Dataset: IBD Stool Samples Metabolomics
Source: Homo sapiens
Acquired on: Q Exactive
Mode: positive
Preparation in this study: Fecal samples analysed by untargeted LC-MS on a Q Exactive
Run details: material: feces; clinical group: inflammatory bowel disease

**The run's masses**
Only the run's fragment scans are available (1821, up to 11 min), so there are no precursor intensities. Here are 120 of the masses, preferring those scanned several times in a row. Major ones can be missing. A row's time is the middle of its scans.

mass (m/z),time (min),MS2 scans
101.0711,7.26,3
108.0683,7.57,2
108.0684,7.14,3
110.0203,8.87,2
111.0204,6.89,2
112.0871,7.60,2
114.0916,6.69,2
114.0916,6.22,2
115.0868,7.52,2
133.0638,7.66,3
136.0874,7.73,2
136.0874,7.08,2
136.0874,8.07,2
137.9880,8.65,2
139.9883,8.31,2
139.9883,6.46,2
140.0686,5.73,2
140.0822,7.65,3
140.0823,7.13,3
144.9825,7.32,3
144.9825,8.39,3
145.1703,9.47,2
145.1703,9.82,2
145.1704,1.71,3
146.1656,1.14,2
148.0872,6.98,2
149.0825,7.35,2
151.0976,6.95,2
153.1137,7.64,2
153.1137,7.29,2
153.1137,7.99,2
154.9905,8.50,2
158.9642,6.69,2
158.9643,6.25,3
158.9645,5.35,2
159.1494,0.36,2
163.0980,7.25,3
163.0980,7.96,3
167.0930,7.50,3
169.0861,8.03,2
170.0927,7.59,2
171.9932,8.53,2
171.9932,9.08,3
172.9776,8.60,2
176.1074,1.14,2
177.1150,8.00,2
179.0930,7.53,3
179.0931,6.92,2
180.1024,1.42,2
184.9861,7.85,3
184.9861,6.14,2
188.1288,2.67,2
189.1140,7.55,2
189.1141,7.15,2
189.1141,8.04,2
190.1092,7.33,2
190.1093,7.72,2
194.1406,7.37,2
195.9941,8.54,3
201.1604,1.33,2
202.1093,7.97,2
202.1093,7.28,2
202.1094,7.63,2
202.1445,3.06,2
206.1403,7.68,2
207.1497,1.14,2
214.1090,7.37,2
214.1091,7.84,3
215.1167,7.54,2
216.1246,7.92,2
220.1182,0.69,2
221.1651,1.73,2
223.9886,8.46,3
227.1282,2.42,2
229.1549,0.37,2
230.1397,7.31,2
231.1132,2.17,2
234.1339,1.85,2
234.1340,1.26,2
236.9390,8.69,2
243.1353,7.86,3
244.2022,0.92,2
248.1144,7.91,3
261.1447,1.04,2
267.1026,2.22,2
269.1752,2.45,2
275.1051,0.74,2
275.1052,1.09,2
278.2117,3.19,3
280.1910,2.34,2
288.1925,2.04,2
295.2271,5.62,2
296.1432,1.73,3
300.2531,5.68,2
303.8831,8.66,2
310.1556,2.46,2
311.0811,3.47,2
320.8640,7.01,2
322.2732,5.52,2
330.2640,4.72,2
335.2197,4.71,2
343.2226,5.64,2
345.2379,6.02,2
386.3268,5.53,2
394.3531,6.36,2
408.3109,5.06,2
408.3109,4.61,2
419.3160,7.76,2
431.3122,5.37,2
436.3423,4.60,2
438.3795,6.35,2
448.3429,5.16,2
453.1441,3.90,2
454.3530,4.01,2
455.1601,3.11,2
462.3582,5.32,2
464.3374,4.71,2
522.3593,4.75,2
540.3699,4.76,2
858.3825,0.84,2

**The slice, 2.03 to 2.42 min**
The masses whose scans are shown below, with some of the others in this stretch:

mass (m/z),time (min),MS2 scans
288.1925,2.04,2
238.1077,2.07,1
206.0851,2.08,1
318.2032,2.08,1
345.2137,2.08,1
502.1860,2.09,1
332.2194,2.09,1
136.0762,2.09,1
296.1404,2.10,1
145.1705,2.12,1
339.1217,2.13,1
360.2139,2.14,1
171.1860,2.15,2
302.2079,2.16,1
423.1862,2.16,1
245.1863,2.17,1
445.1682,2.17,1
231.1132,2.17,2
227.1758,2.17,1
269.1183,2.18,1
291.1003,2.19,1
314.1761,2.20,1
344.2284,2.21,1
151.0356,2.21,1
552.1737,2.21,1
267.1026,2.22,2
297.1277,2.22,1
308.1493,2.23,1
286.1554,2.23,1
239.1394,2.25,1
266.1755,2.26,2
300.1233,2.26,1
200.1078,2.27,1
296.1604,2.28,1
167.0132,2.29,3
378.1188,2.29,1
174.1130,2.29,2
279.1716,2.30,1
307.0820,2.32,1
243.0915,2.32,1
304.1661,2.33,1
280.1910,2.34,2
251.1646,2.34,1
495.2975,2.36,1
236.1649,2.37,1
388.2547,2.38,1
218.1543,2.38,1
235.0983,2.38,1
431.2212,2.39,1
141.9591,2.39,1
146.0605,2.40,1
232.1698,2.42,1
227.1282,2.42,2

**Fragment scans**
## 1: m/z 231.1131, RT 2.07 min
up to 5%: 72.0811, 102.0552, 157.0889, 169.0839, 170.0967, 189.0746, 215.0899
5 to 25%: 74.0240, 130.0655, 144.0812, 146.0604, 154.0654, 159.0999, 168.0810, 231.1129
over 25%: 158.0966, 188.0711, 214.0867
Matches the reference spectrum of Tetrahydroharman-3-carboxylic acid. Formula C13H14N2O2, ion [M+H]+, structure CC1NC(C(=O)O)Cc2c1[nH]c1ccccc21.
Peaks:
74.0240: C2H4NO2+ (loss of C11H11N)
102.0552: C4H8NO2+ (loss of C9H7N)
130.0655: C9H8N+ indolylmethyl (quinolinium)
144.0812: C10H10N+ (loss of C3H5NO2)
146.0604: C9H8NO+ (loss of C4H7NO)
154.0654: C11H8N+ (loss of C2H7NO2)
158.0966: C11H12N+ (loss of C2H3NO2)
168.0810: C12H10N+ (loss of CH5NO2)
170.0967: C12H12N+ (loss of CH3NO2)
188.0711: C11H10NO2+ (loss of C2H5N)
214.0867: C13H12NO2+ (loss of NH3)
231.1129: C13H15N2O2+ (precursor)

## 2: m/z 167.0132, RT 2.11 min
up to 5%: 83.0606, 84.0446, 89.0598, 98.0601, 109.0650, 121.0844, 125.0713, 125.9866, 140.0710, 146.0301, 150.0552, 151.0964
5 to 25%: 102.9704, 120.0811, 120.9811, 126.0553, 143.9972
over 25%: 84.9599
Probably not a sample metabolite as such: calcium adduct ion, CaC5H7N2O2+.

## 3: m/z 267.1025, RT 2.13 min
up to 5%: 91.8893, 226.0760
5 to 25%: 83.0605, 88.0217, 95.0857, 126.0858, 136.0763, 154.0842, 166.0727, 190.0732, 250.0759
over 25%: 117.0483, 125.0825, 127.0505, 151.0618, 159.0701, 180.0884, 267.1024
Best ion formula, uncertain: C10H15N6OS+.
Ranked candidates for C10H14N6OS [M+H]+:
0.15 CN=C(NC#N)NCCSCc1ccc(=O)[nH]n1
0.85 none of these
Peaks:
83.0605: C4H7N2+ (loss of C6H8N4OS)
88.0217: C3H6NS+ (loss of C7H9N5O)
117.0483: C4H9N2S+ (loss of C6H6N4O)
125.0825: C5H9N4+ (loss of C5H6N2OS)
151.0618: C6H7N4O+ (loss of C4H8N2S)
159.0701: C5H11N4S+ (loss of C5H4N2O)
166.0727: C6H8N5O+ (loss of C4H7NS)
180.0884: C7H10N5O+ (loss of C3H5NS)
190.0732: C8H8N5O+ (loss of C2H7NS)
226.0760: C8H12N5OS+ (loss of C2H3N)
250.0759: C10H12N5OS+ (loss of NH3)
267.1024: C10H15N6OS+ (precursor)

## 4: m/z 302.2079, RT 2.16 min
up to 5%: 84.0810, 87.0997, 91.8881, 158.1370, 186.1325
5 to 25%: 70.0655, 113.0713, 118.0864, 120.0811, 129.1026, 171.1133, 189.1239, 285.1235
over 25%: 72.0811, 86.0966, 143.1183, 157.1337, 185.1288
C14H28N3O4+; most likely C14H27N3O4 as [M+H]+. No structure assigned.
Peaks:
70.0655: C4H8N+
72.0811: C4H10N+
84.0810: C5H10N+
86.0966: C5H12N+
113.0713: C5H9N2O+ (loss of C9H19NO3)
118.0864: C5H12NO2+ (loss of C9H16N2O2)
120.0811: C8H10N+
129.1026: C6H13N2O+ (loss of C8H15NO3)
143.1183: C7H15N2O+ (loss of C7H13NO3)
157.1337: C8H17N2O+ (loss of C6H11NO3)
171.1133: C8H15N2O2+ (loss of C6H13NO2)
185.1288: C9H17N2O2+ (loss of C5H11NO2)
189.1239: C8H17N2O3+ (loss of C6H11NO)

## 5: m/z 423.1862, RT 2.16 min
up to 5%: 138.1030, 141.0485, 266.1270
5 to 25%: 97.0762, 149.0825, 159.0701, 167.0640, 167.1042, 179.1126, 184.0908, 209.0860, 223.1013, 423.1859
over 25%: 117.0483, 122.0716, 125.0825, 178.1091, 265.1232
Best ion formula, uncertain: C17H28N4NaO7+. Another ion of the same compound would help confirm this.

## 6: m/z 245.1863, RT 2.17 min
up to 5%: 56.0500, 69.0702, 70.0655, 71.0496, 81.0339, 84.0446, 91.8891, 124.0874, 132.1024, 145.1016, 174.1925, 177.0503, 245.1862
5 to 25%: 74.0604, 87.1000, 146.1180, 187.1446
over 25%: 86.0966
Level 3: C12H24N2O3 | [M+H]+ | H-Leu-Ile-OH or isomer | CCC(C)C(NC(=O)C(N)CC(C)C)C(=O)O The spectrum does not separate it from Leucylleucine (CC(C)CC(N)C(=O)NC(CC(C)C)C(=O)O). Class: Organic acids and derivatives / Carboxylic acids and derivatives.
Peaks:
69.0702: C5H9+ (loss of C7H16N2O3)
70.0655: C4H8N+ (loss of C8H17NO3)
74.0604: C3H8NO+ (loss of C9H17NO2)
86.0966: C5H12N+ (loss of C7H13NO3)
132.1024: C6H14NO2+ (loss of C6H11NO)
146.1180: C7H16NO2+ (loss of C5H9NO)
245.1862: C12H25N2O3+ (precursor)

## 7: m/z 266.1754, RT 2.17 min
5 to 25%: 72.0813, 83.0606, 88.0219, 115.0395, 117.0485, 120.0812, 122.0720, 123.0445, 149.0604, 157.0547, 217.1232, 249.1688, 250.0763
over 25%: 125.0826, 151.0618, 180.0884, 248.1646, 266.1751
C15H24NO3+; most likely C15H23NO3 as [M+H]+. No structure assigned.

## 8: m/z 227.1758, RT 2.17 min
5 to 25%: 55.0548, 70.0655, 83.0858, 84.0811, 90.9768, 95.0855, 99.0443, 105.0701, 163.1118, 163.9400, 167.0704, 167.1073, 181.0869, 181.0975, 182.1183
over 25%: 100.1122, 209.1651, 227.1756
Best ion formula, uncertain: C12H23N2O2+.
Peaks:
55.0548: C4H7+ (loss of C8H16N2O2)
70.0655: C4H8N+ (loss of C8H15NO2)
83.0858: C6H11+ (loss of C6H12N2O2)
84.0811: C5H10N+ (loss of C7H13NO2)
95.0855: C7H11+ (loss of C5H12N2O2)
99.0443: C5H7O2+ (loss of C7H16N2)
100.1122: C6H14N+ (loss of C6H9NO2)
105.0701: C8H9+
163.1118: C11H15O+
167.1073: C10H15O2+ (loss of C2H8N2)
182.1183: C10H16NO2+ (loss of C2H7N)
209.1651: C12H21N2O+ (loss of H2O)
227.1756: C12H23N2O2+ (precursor)

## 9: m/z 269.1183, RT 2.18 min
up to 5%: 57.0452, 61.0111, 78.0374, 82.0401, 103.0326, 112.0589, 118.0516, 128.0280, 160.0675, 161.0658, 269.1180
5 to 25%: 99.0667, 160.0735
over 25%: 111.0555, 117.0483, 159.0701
Tentatively CN=C(NC#N)NCCSCc1[nH]cnc1CO or a related isomer (C10H16N6OS, [M+H]+). Class: Azoles.
Ranked candidates for C10H16N6OS [M+H]+:
0.25 CN=C(NC#N)NCCSCc1[nH]cnc1CO
0.75 none of these
Peaks:
111.0555: C5H7N2O+ (loss of C5H10N4S)
117.0483: C4H9N2S+ (loss of C6H8N4O)
159.0701: C5H11N4S+ (loss of C5H6N2O)
269.1180: C10H17N6OS+ (precursor)

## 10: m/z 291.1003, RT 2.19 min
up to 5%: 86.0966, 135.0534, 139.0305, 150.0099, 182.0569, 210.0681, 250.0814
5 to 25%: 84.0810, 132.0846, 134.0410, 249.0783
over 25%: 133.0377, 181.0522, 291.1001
Elutes with scan 9, and together they fit one molecule, C10H16N6OS, as [M+H]+ there and [M+Na]+ here. The ion is then C10H16N6NaOS+.
Peaks:
84.0810: C5H10N+
132.0846: C6H14NS+ (loss of C4H2N5NaO)
133.0377: C5H6N2NaO+ (loss of C5H10N4S)
181.0522: C5H10N4NaS+ (loss of C5H6N2O)
249.0783: C9H14N4NaOS+ (loss of CH2N2)
291.1001: C10H16N6NaOS+ (precursor)

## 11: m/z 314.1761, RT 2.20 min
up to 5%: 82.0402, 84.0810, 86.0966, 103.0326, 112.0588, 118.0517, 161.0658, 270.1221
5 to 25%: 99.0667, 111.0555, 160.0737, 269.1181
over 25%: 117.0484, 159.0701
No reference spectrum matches. Formula: undetermined. Neutral losses: C2H7N to 269.1181. By mass alone: 111.0555 C5H7N2O+, 99.0667 C3H7N4+.

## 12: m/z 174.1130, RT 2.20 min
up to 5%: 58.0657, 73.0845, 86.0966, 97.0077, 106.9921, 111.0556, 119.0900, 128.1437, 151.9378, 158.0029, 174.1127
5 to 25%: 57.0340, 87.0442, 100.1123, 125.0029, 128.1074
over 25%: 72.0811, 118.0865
C8H16NO3+; most likely C8H15NO3 as [M+H]+. No structure assigned. Class: Carboxylic acids and derivatives.
Ranked candidates for C8H15NO3 [M+H]+:
0.31 3-methyl-2-(propanoylamino)butanoic acid, CCC(=O)NC(C(=O)O)C(C)C
0.08 2-(propanoylamino)pentanoic acid, CCCC(NC(=O)CC)C(=O)O
0.61 none of these
Peaks:
57.0340: C3H5O+ (loss of C5H11NO2)
72.0811: C4H10N+ (loss of C4H6O3)
87.0442: C4H7O2+ (loss of C4H9NO)
100.1123: C6H14N+ (loss of C2H2O3)
118.0865: C5H12NO2+ (loss of C3H4O)
128.1074: C7H14NO+ (loss of CH2O2)
174.1127: C8H16NO3+ (precursor)

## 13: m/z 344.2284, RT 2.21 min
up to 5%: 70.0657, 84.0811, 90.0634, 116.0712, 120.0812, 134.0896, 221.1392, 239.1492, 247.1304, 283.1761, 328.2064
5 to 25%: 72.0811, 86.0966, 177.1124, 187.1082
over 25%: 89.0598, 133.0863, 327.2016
heptaethylene glycol, OCCOCCOCCOCCOCCOCCOCCO; C14H30O8, [M+NH4]+. No standard was run. Class: Organooxygen compounds.
Ranked candidates for C14H30O8 [M+NH4]+:
0.93 heptaethylene glycol, OCCOCCOCCOCCOCCOCCOCCO
0.07 none of these
Peaks:
89.0598: C4H9O2+ (piece *CCOCCO)
133.0863: C6H13O3+ (piece *CCOCCOCCO)
177.1124: C8H17O4+ (piece *CCOCCOCCOCCO)
327.2016: C14H31O8+ (loss of NH3)

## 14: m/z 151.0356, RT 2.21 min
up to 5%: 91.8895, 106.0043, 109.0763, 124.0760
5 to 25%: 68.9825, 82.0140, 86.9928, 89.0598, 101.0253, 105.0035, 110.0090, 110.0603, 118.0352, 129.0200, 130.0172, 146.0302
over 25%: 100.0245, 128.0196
Probably not a sample metabolite as such: magnesium adduct ion, MgC5H7N2O2+.

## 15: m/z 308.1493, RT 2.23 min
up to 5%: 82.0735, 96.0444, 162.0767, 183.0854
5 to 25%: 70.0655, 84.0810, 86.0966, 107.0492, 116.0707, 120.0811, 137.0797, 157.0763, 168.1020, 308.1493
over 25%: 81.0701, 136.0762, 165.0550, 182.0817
C16H22NO5+; most likely C16H21NO5 as [M+H]+. No structure assigned. Class: Carboxylic acids and derivatives.
Ranked candidates for C16H21NO5 [M+H]+:
0.07 O=C(NC(Cc1ccc(O)cc1)C(=O)O)C1CCC(O)CC1 (in silico)
0.04 O=C(C=CCCCCO)NC(Cc1ccc(O)cc1)C(=O)O (in silico)
0.89 none of these
Peaks:
70.0655: C4H8N+
81.0701: C6H9+
84.0810: C5H10N+
86.0966: C5H12N+
96.0444: C5H6NO+
107.0492: C7H7O+
116.0707: C5H10NO2+ (loss of C11H12O3)
120.0811: C8H10N+ (loss of C8H12O5)
136.0762: C8H10NO+ (loss of C8H12O4)
165.0550: C9H9O3+ (loss of C7H13NO2)
168.1020: C9H14NO2+ (loss of C7H8O3)
182.0817: C9H12NO3+ (loss of C7H10O2)
308.1493: C16H22NO5+ (precursor)

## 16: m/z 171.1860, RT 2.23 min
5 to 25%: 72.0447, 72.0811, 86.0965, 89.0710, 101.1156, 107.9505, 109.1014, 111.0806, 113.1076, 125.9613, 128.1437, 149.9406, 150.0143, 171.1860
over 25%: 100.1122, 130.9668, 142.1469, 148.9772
C10H23N2+; most likely C10H22N2 as [M+H]+. No structure assigned.
Ranked candidates for C10H22N2 [M+H]+:
0.17 N,N,N',N'-tetraethylethene-1,2-diamine, CCN(C=CN(CC)CC)CC
0.83 none of these
Peaks:
72.0811: C4H10N+ (loss of C6H13N)
86.0965: C5H12N+ (loss of C5H11N)
100.1122: C6H14N+ (loss of C4H9N)
113.1076: C6H13N2+ (loss of C4H10)
128.1437: C8H18N+ (loss of C2H5N)
171.1860: C10H23N2+ (precursor)

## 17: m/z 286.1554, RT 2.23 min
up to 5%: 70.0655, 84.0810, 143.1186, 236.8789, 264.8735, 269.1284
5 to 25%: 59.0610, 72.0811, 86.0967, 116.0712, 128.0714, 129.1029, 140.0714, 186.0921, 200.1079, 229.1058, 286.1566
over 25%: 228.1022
C16H20N3O2+; most likely C16H19N3O2 as [M+H]+. No structure assigned.
Peaks:
59.0610: C2H7N2+
70.0655: C4H8N+
72.0811: C4H10N+
84.0810: C5H10N+
86.0967: C5H12N+
116.0712: C5H10NO2+ (loss of C11H10N2)
128.0714: C6H10NO2+ (loss of C10H10N2)
129.1029: C6H13N2O+ (loss of C10H7NO)
140.0714: C7H10NO2+ (loss of C9H10N2)
143.1186: C7H15N2O+ (loss of C9H5NO)
186.0921: C12H12NO+ (loss of C4H8N2O)
200.1079: C13H14NO+ (loss of C3H6N2O)
228.1022: C14H14NO2+ (loss of C2H6N2)
286.1566: C16H20N3O2+ (precursor)

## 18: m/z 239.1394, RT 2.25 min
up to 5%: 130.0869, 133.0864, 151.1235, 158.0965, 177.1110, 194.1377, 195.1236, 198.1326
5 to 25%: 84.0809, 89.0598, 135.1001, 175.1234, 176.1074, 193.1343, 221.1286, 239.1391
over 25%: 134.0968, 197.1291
C12H19N2O3+; most likely C12H18N2O3 as [M+H]+. No structure assigned. Class: Carboxylic acids and derivatives.
Ranked candidates for C12H18N2O3 [M+H]+:
0.13 CC(=O)NC(CCCCn1cccc1)C(=O)O (in silico)
0.06 CC(=O)c1cccn1CCCCC(N)C(=O)O (in silico)
0.81 none of these
Peaks:
84.0809: C5H10N+ (loss of C7H9NO3)
130.0869: C6H12NO2+ (loss of C6H7NO)
134.0968: C9H12N+ (loss of C3H7NO3)
158.0965: C11H12N+
175.1234: C11H15N2+ (loss of CH2O2 + H2O)
176.1074: C11H14NO+ (loss of CH5NO2)
193.1343: C11H17N2O+ (loss of CH2O2)
197.1291: C10H17N2O2+ (loss of C2H2O)
221.1286: C12H17N2O2+ (loss of H2O)
239.1391: C12H19N2O3+ (precursor)

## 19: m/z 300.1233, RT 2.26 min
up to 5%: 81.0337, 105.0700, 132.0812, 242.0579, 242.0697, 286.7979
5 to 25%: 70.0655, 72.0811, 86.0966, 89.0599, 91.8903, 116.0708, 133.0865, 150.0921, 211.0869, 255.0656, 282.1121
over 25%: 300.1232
Composition C17H18NO4+; not identified further.
Peaks:
70.0655: C4H8N+
72.0811: C4H10N+
81.0337: C5H5O+
86.0966: C5H12N+
105.0700: C8H9+ (loss of C9H9NO4)
116.0708: C5H10NO2+ (loss of C12H8O2)
132.0812: C9H10N+ (loss of C8H8O4)
150.0921: C9H12NO+ (loss of C8H6O3)
242.0579: C14H10O4+•
255.0656: C15H11O4+ (loss of C2H7N)
282.1121: C17H16NO3+ (loss of H2O)
300.1232: C17H18NO4+ (precursor)

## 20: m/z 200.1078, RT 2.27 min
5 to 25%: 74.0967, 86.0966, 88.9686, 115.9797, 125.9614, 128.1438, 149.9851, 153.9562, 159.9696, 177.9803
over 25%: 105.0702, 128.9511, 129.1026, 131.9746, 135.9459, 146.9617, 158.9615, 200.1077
Best ion formula, uncertain: C13H14NO+. Some main peaks are unassigned, so the spectrum may be mixed.

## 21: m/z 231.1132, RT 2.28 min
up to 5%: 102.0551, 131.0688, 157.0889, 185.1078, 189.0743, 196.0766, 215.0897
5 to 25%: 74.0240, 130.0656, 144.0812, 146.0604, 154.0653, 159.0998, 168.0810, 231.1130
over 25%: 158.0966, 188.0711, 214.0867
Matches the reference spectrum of Tetrahydroharman-3-carboxylic acid. Formula C13H14N2O2, ion [M+H]+, structure CC1NC(C(=O)O)Cc2c1[nH]c1ccccc21. Belongs to Alkaloids and derivatives > Harmala alkaloids.
Peaks:
74.0240: C2H4NO2+ (loss of C11H11N)
102.0551: C4H8NO2+ (loss of C9H7N)
130.0656: C9H8N+ indolylmethyl (quinolinium)
144.0812: C10H10N+ (loss of C3H5NO2)
146.0604: C9H8NO+ (loss of C4H7NO)
154.0653: C11H8N+ (loss of C2H7NO2)
158.0966: C11H12N+ (loss of C2H3NO2)
168.0810: C12H10N+ (loss of CH5NO2)
185.1078: C12H13N2+ (loss of CH2O2)
188.0711: C11H10NO2+ (loss of C2H5N)
196.0766: C13H10NO+ (loss of H2O + NH3)
214.0867: C13H12NO2+ (loss of NH3)
231.1130: C13H15N2O2+ (precursor)

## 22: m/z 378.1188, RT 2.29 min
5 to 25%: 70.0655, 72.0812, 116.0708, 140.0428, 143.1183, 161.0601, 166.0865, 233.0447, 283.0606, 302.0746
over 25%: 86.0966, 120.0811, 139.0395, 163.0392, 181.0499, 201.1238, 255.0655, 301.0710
Composition C18H20NO8+; not identified further.
Peaks:
139.0395: C7H7O3+
161.0601: C10H9O2+
163.0392: C9H7O3+
166.0865: C9H12NO2+
181.0499: C9H9O4+ (loss of C9H11NO4)
233.0447: C12H9O5+ (loss of C6H11NO3)
255.0655: C15H11O4+ (loss of C3H9NO4)
283.0606: C16H11O5+
301.0710: C16H13O6+ (loss of C2H7NO2)

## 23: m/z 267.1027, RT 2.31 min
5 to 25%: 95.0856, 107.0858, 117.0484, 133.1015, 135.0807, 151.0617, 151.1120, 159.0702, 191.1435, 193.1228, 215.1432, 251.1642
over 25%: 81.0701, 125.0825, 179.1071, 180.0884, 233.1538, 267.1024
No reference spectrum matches. Formula: undetermined. By mass alone: 151.0617 C6H7N4O+, 135.0807 C9H11O+, 125.0825 C5H9N4+, 95.0856 C7H11+, 81.0701 C6H9+.

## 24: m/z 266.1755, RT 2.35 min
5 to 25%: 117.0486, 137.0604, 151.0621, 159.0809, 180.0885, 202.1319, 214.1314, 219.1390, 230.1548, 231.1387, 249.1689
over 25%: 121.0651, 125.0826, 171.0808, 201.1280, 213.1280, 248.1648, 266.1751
Composition C15H24NO3+; not identified further.
Peaks:
121.0651: C8H9O+ (loss of C7H15NO2)
137.0604: C8H9O2+ (loss of C7H15NO)
151.0621: C8H9NO2+•
171.0808: C12H11O+
201.1280: C14H17O+
213.1280: C15H17O+ (loss of 2 H2O + NH3)
219.1390: C14H19O2+ (loss of CH5NO)
230.1548: C15H20NO+ (loss of 2 H2O)
231.1387: C15H19O2+ (loss of H2O + NH3)
248.1648: C15H22NO2+ (loss of H2O)
266.1751: C15H24NO3+ (precursor)

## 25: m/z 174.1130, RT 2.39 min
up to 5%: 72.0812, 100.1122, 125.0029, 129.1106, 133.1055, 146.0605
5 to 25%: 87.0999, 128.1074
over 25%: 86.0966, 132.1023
C8H15NO3, seen as [M+H]+. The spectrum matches N-acetyl-l-leucine, CC(=O)NC(CC(C)C)C(=O)O (MSI level 2). No standard was run, so an isomer is possible.
Peaks:
86.0966: C5H12N+ (loss of C3H4O3)
128.1074: C7H14NO+ (loss of CH2O2)
132.1023: C6H14NO2+ (loss of C2H2O)

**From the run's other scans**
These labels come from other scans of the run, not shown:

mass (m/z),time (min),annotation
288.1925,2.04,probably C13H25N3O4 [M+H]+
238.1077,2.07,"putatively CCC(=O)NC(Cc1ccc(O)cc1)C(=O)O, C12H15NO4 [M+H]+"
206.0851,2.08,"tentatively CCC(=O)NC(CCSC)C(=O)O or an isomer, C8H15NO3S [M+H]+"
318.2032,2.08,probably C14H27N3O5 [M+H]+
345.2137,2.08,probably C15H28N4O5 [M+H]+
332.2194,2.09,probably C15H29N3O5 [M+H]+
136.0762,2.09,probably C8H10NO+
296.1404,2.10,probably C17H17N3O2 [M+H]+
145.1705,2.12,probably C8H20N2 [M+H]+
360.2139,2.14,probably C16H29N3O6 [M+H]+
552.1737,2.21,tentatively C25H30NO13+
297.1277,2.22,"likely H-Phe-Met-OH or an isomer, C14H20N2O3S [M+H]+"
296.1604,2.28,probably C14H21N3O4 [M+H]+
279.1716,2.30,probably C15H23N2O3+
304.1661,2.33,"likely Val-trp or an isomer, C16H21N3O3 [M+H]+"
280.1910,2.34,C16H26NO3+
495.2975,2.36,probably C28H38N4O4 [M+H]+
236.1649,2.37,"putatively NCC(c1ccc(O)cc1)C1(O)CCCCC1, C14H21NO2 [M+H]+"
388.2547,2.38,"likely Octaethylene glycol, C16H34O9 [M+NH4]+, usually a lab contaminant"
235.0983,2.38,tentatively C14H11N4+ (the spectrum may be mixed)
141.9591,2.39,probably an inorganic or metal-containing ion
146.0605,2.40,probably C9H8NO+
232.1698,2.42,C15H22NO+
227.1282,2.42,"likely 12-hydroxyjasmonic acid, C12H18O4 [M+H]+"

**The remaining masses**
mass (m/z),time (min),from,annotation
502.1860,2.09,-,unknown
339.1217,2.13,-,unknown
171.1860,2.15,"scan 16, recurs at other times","probably C10H22N2 [M+H]+ (perhaps background, or a peak's tail)"
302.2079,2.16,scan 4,probably C14H27N3O4 [M+H]+
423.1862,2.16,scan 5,tentatively C17H28N4NaO7+
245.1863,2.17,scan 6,"tentatively H-Leu-Ile-OH or an isomer, C12H24N2O3 [M+H]+"
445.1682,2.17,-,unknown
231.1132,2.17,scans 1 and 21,"putatively Tetrahydroharman-3-carboxylic acid, C13H14N2O2 [M+H]+"
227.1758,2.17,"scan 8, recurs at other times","tentatively C12H23N2O2+ (perhaps background, or a peak's tail)"
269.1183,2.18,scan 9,"tentatively CN=C(NC#N)NCCSCc1[nH]cnc1CO or an isomer, C10H16N6OS [M+H]+"
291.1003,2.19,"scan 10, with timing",probably [M+Na]+ of the molecule that gives 269.1183 (tentatively CN=C(NC#N)NCCSCc1[nH]cnc1CO or an isomer)
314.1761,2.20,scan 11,unknown
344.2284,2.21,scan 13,"heptaethylene glycol, C14H30O8 [M+NH4]+, usually a lab contaminant"
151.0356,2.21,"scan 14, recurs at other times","probably a magnesium adduct ion (perhaps background, or a peak's tail)"
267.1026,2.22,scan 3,tentatively C10H15N6OS+
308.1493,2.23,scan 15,probably C16H21NO5 [M+H]+
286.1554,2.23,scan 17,probably C16H19N3O2 [M+H]+
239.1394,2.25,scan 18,probably C12H18N2O3 [M+H]+
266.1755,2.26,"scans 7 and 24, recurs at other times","probably C15H23NO3 [M+H]+ (perhaps background, or a peak's tail)"
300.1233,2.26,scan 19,C17H18NO4+
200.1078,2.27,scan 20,tentatively C13H14NO+ (the spectrum may be mixed)
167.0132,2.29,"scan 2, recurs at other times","probably a calcium adduct ion (perhaps background, or a peak's tail)"
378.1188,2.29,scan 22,C18H20NO8+
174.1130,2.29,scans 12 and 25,"putatively N-acetyl-l-leucine or an isomer, C8H15NO3 [M+H]+"
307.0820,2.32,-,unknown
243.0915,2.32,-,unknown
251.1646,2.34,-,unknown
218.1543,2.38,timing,probably [M+H-H2O]+ of the molecule that gives 236.1649 (putatively NCC(c1ccc(O)cc1)C1(O)CCCCC1)
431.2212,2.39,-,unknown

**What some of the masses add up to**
- At 2.18 min, 2 masses probably come from one molecule, tentatively CN=C(NC#N)NCCSCc1[nH]cnc1CO or an isomer (C10H16N6OS): 269.1183 [M+H]+ and 291.1003 [M+Na]+.
- At 2.37 min, 2 masses probably come from one molecule, putatively NCC(c1ccc(O)cc1)C1(O)CCCCC1 (C14H21NO2): 236.1649 [M+H]+ and 218.1543 [M+H-H2O]+.